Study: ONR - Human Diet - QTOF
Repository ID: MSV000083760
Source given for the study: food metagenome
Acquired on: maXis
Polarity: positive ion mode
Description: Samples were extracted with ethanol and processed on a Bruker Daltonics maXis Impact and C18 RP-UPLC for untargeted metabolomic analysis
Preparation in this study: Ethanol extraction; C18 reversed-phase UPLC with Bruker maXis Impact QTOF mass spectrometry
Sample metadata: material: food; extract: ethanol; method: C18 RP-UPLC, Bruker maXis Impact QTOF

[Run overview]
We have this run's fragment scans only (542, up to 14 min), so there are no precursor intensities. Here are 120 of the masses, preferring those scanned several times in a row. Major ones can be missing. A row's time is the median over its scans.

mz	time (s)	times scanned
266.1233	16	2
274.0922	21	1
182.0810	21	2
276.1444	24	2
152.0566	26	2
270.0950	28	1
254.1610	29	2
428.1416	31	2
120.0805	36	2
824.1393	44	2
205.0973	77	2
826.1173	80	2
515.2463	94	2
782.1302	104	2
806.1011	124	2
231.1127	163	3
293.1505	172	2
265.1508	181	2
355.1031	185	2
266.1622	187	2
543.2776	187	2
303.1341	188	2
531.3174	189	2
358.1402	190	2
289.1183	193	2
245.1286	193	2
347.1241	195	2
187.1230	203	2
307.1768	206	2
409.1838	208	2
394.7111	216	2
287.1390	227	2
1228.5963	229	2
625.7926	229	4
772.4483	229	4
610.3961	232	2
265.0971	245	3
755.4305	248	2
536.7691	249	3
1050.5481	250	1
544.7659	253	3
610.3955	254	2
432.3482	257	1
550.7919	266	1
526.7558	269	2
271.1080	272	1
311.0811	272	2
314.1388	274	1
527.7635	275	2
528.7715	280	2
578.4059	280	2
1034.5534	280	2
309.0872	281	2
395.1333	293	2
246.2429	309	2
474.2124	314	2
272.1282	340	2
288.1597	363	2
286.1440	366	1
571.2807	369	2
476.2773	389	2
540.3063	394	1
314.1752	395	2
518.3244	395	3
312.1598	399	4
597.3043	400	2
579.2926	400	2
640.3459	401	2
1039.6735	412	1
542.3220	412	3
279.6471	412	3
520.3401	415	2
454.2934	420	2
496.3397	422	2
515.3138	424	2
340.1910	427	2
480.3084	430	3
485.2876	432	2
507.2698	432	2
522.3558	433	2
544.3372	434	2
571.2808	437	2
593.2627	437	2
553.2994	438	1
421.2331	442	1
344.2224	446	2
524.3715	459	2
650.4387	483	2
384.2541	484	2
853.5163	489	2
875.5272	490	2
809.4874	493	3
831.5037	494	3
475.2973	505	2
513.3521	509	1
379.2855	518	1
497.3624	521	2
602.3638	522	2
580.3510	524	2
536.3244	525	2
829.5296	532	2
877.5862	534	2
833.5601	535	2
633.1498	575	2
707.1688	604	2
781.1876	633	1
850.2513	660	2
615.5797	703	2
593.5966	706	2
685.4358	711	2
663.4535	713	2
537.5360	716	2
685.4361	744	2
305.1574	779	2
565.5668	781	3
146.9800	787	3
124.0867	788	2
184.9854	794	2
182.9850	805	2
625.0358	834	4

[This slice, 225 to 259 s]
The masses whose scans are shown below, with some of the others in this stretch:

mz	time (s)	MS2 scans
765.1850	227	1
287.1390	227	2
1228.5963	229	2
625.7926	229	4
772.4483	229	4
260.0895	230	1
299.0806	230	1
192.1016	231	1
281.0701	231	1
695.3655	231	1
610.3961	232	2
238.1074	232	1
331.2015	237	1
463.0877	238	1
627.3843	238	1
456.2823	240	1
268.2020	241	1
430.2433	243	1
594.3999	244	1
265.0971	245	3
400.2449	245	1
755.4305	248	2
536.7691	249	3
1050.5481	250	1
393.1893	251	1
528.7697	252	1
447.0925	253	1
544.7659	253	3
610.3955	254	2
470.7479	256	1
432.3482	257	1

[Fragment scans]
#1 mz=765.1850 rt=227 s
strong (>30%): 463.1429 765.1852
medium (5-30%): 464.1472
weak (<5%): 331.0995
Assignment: [M+Na]+ of C32H38O20: quercetin 3-(2G-xylosylrutinoside), CC1OC(OCC2OC(Oc3c(-c4ccc(O)c(O)c4)oc4cc(O)cc(O)c4c3=O)C(OC3OCC(O)C(O)C3O)C(O)C2O)C(O)C(O)C1O, or an isomer much like it.
Chance of each structure for C32H38O20 [M+Na]+:
quercetin 3-(2G-xylosylrutinoside), CC1OC(OCC2OC(Oc3c(-c4ccc(O)c(O)c4)oc4cc(O)cc(O)c4c3=O)C(OC3OCC(O)C(O)C3O)C(O)C2O)C(O)C(O)C1O 8%
CC1OC(OCC2OC(Oc3c(-c4ccc(O)c(O)c4)oc4cc(O)cc(O)c4c3=O)C(OC3OCC(O)(CO)C3O)C(O)C2O)C(O)C(O)C1O 7%
Helicianeoide B, CC1OC(Oc2c(-c3ccc(O)c(O)c3)oc3cc(O)cc(O)c3c2=O)C(OC2OC(COC3OCC(O)C(O)C3O)C(O)C(O)C2O)C(O)C1O 4%
CC1OC(OCC2OC(Oc3c(-c4ccc(O)c(O)c4)oc4cc(O)cc(O)c4c3=O)C(O)C(OC3OCC(O)C(O)C3O)C2O)C(O)C(O)C1O 3%
other 78%
Peaks:
765.1852 precursor
331.0995 C12H20NaO9+

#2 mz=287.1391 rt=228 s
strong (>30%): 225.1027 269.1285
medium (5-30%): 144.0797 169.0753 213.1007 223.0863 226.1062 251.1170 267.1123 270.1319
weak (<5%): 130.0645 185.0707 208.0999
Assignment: C16H19N2O3+; most likely C16H18N2O3 as [M+H]+. No structure assigned.
Peaks:
269.1285 C16H17N2O2+ (H2O lost)
251.1170 C16H15N2O+ (2 H2O lost)
225.1027 C14H13N2O+ (C2H6O2 lost)
223.0863 C14H11N2O+
185.0707 C11H9N2O+
169.0753 C11H9N2+
144.0797 C10H10N+
130.0645 C9H8N+

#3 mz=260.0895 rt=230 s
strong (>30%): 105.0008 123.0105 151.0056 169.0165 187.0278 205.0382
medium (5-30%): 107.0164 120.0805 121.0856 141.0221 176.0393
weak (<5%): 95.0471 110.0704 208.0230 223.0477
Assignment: The ion is C12H15NNaO4+. This ion alone may not settle the call. Much of the strong signal is not assigned to this ion.

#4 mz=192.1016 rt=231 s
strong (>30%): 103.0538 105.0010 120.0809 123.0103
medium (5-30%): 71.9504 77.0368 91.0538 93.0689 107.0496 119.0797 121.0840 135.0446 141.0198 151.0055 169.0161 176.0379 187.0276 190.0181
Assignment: Best ion formula, uncertain: C11H14NO2+. This spectrum alone may not be enough to confirm it.
Peaks:
135.0446 C8H7O2+ (C3H7N lost)
120.0809 C8H10N+ (C3H4O2 lost)
107.0496 C7H7O+ (C4H7NO lost)
103.0538 C8H7+ (C3H7NO2 lost)
93.0689 C7H9+ (C4H5NO2 lost)
91.0538 C7H7+

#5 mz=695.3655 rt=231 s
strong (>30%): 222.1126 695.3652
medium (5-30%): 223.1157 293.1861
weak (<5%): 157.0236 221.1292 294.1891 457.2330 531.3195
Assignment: C37H51N4O9+; most likely C37H50N4O9 as [M+H]+. No structure assigned.
Chance of each structure for C37H50N4O9 [M+H]+:
NCCCN(CCCCN(CCCNC(=O)CCc1ccc(O)c(O)c1)C(=O)CCc1ccc(O)c(O)c1)C(=O)CCc1ccc(O)c(O)c1 19%
O=C(CCc1ccc(O)c(O)c1)NCCCNCCCCN(CCCNC(=O)CCc1ccc(O)c(O)c1)C(=O)CCc1ccc(O)c(O)c1 (in silico) 19%
other 62%
Peaks:
695.3652 precursor
531.3195 C33H43N2O4+
457.2330 C25H33N2O6+
293.1861 C16H25N2O3+
222.1126 C12H16NO3+
157.0236 C5H5N2O4+

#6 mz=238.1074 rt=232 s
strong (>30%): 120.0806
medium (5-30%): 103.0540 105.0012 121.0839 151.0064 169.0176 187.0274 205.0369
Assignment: C12H16NO4+; most likely C12H15NO4 as [M+H]+. No structure assigned.
Chance of each structure for C12H15NO4 [M+H]+:
N-lactoyl-phenylalanine, CC(O)C(=O)NC(Cc1ccccc1)C(=O)O 8%
2-[(2S)-2-amino-3-phenylpropanoyl]oxypropanoic acid, CC(OC(=O)C(N)Cc1ccccc1)C(=O)O 4%
other 88%
Peaks:
120.0806 C8H10N+
103.0540 C8H7+

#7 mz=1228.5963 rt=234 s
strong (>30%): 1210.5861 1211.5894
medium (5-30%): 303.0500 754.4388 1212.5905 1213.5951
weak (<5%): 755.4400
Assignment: C56H94NO28+; most likely C56H93NO28 as [M+H]+. No structure assigned. Likely class: Steroids and steroid derivatives.
Peaks:
1211.5894 C56H93NO27+•
1210.5861 C56H92NO27+ (H2O lost)
303.0500 C15H11O7+

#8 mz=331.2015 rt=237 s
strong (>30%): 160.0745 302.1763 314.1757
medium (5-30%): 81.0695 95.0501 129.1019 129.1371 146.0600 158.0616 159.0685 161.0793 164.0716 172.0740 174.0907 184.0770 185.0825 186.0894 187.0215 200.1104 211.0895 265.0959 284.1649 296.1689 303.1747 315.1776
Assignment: By mass alone: 129.1019 C6H13N2O+, 81.0695 C6H9+.

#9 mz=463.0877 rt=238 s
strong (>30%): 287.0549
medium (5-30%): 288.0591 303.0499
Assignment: The ion is C21H19O12+.
Chance of each structure:
O=C(O)C1OC(Oc2cc3c(O)cc(O)cc3[o+]c2-c2ccc(O)c(O)c2)C(O)C(O)C1O as [M]+ 10%
O=C(O)C1OC(Oc2cc(O)c3cc(O)c(-c4ccc(O)c(O)c4)[o+]c3c2)C(O)C(O)C1O as [M]+ 5%
Luteolin 7-glucuronide, O=C(O)C1OC(Oc2cc(O)c3c(=O)cc(-c4ccc(O)c(O)c4)oc3c2)C(O)C(O)C1O as [M+H]+ 4%
other 81%
Peaks:
303.0499 C15H11O7+
287.0549 C15H11O6+

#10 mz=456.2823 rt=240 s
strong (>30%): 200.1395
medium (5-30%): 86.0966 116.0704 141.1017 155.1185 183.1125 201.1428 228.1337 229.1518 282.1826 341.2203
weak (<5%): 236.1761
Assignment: C21H38N5O6+; most likely C21H37N5O6 as [M+H]+. No structure assigned.
Chance of each structure for C21H37N5O6 [M+H]+:
CC(C)CC(NC(=O)C(N)CC(N)=O)C(=O)NC(CC(C)C)C(=O)N1CCCC1C(=O)O (in silico) 5%
CCC(C)C(NC(=O)C(N)CC(N)=O)C(=O)NC(CC(C)C)C(=O)N1CCCC1C(=O)O (in silico) 4%
CCC(C)C(NC(=O)C(CC(C)C)NC(=O)C(N)CC(N)=O)C(=O)N1CCCC1C(=O)O (in silico) 3%
other 88%
Peaks:
282.1826 C16H26O4+•
236.1761 C13H22N3O+
228.1337 C10H18N3O3+
200.1395 C9H18N3O2+
183.1125 C9H15N2O2+
155.1185 C8H15N2O+
141.1017 C7H13N2O+
116.0704 C5H10NO2+
86.0966 C5H12N+

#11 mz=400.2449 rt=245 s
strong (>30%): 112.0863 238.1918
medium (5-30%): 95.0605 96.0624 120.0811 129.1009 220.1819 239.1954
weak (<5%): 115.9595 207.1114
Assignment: C19H34N3O6+; most likely C19H33N3O6 as [M+H]+. No structure assigned.
Chance of each structure for C19H33N3O6 [M+H]+:
CCCCCCCC(=O)NCCc1cncn1C1OC(CO)C(O)C(O)C1O (in silico) 18%
other 82%
Peaks:
238.1918 C13H24N3O+
220.1819 C15H24O+•
120.0811 C8H10N+
112.0863 C5H10N3+
95.0605 C5H7N2+

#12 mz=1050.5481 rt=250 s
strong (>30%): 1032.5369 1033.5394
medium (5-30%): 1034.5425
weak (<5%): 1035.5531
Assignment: Best ion formula, uncertain: C50H84NO22+. This ion alone may not settle the call.
Peaks:
1032.5369 C50H82NO21+ (H2O lost)

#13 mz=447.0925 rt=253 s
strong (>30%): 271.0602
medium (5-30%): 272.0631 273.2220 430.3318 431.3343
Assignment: Likely apigenin-7-O-glucuronide, O=C(O)C1OC(Oc2cc(O)c3c(=O)cc(-c4ccc(O)cc4)oc3c2)C(O)C(O)C1O or a close isomer (C21H18O11, [M+H]+). Likely class: Flavonoids. This scan alone may not settle the call.
Chance of each structure for C21H18O11 [M+H]+:
apigenin-7-O-glucuronide, O=C(O)C1OC(Oc2cc(O)c3c(=O)cc(-c4ccc(O)cc4)oc3c2)C(O)C(O)C1O 16%
baicalin, O=C(O)C1OC(Oc2cc3oc(-c4ccccc4)cc(=O)c3c(O)c2O)C(O)C(O)C1O 8%
other 76%
Peaks:
271.0602 C15H11O5+

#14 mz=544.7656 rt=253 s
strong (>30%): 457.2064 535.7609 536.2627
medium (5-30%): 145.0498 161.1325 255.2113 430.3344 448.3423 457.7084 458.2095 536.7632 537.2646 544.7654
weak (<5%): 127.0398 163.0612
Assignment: By mass alone: 161.1325 C12H17+, 145.0498 C6H9O4+.

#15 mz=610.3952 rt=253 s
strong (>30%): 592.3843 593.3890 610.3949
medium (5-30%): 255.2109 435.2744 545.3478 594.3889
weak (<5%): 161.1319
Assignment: C33H56NO9+; most likely C33H55NO9 as [M+H]+. No structure assigned. Likely class: Steroids and steroid derivatives.
Chance of each structure for C33H55NO9 [M+H]+:
CC1C2C(CC3C4CCC5CC(OC6OC(CO)C(O)C(O)C6O)CCC5(C)C4CCC32C)OC12NCC(CO)CC2O (in silico) 18%
other 82%
Peaks:
610.3949 precursor
592.3843 C33H54NO8+ (H2O lost)
545.3478 C32H49O7+
435.2744 C25H39O6+
255.2109 C19H27+
161.1319 C12H17+

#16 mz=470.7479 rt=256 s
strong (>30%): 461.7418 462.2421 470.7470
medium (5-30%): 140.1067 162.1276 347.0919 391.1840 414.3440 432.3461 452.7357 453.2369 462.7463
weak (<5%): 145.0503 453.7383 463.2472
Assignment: Neutral losses: H2O to 452.7357. By mass alone: 162.1276 C11H16N+, 145.0503 C7H5N4+, 140.1067 C8H14NO+.

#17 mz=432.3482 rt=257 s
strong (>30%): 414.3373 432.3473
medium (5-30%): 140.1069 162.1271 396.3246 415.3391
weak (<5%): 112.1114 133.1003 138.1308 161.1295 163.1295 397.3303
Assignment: The ion is C27H46NO3+.
Peaks:
432.3473 precursor
414.3373 C27H44NO2+ (H2O lost)
396.3246 C27H42NO+ (2 H2O lost)
162.1271 C11H16N+
140.1069 C8H14NO+
133.1003 C10H13+
112.1114 C7H14N+

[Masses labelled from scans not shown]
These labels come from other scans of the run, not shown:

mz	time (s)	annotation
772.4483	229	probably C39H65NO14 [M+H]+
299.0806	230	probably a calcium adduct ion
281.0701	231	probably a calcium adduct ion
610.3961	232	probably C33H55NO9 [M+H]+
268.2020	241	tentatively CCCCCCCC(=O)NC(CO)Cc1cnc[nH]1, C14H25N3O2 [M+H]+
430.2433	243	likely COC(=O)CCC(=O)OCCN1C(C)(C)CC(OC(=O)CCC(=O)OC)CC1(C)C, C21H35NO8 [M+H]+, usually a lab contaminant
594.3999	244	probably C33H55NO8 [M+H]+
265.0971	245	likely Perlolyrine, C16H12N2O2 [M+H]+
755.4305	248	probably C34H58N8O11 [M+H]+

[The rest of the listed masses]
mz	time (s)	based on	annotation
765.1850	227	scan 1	quercetin 3-(2G-xylosylrutinoside) or an isomer, C32H38O20 [M+Na]+
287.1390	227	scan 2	probably C16H18N2O3 [M+H]+
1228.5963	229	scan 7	probably C56H93NO28 [M+H]+
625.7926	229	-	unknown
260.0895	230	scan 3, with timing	probably [M+Na]+ of the molecule that gives 238.1074 (C12H15NO4)
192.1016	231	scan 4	tentatively C11H14NO2+
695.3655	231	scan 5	probably C37H50N4O9 [M+H]+
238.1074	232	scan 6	probably C12H15NO4 [M+H]+
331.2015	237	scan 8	unknown
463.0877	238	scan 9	C21H19O12+
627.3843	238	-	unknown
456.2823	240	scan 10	probably C21H37N5O6 [M+H]+
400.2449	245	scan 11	probably C19H33N3O6 [M+H]+
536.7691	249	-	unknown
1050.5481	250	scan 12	tentatively C50H84NO22+
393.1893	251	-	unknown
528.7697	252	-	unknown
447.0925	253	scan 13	likely apigenin-7-O-glucuronide or an isomer, C21H18O11 [M+H]+
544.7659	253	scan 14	unknown
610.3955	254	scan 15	probably C33H55NO9 [M+H]+
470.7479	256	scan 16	unknown
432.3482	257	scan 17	C27H46NO3+

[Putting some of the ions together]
- At 232 s, 2 masses probably come from one molecule, C12H15NO4: 238.1074 [M+H]+ and 260.0895 [M+Na]+.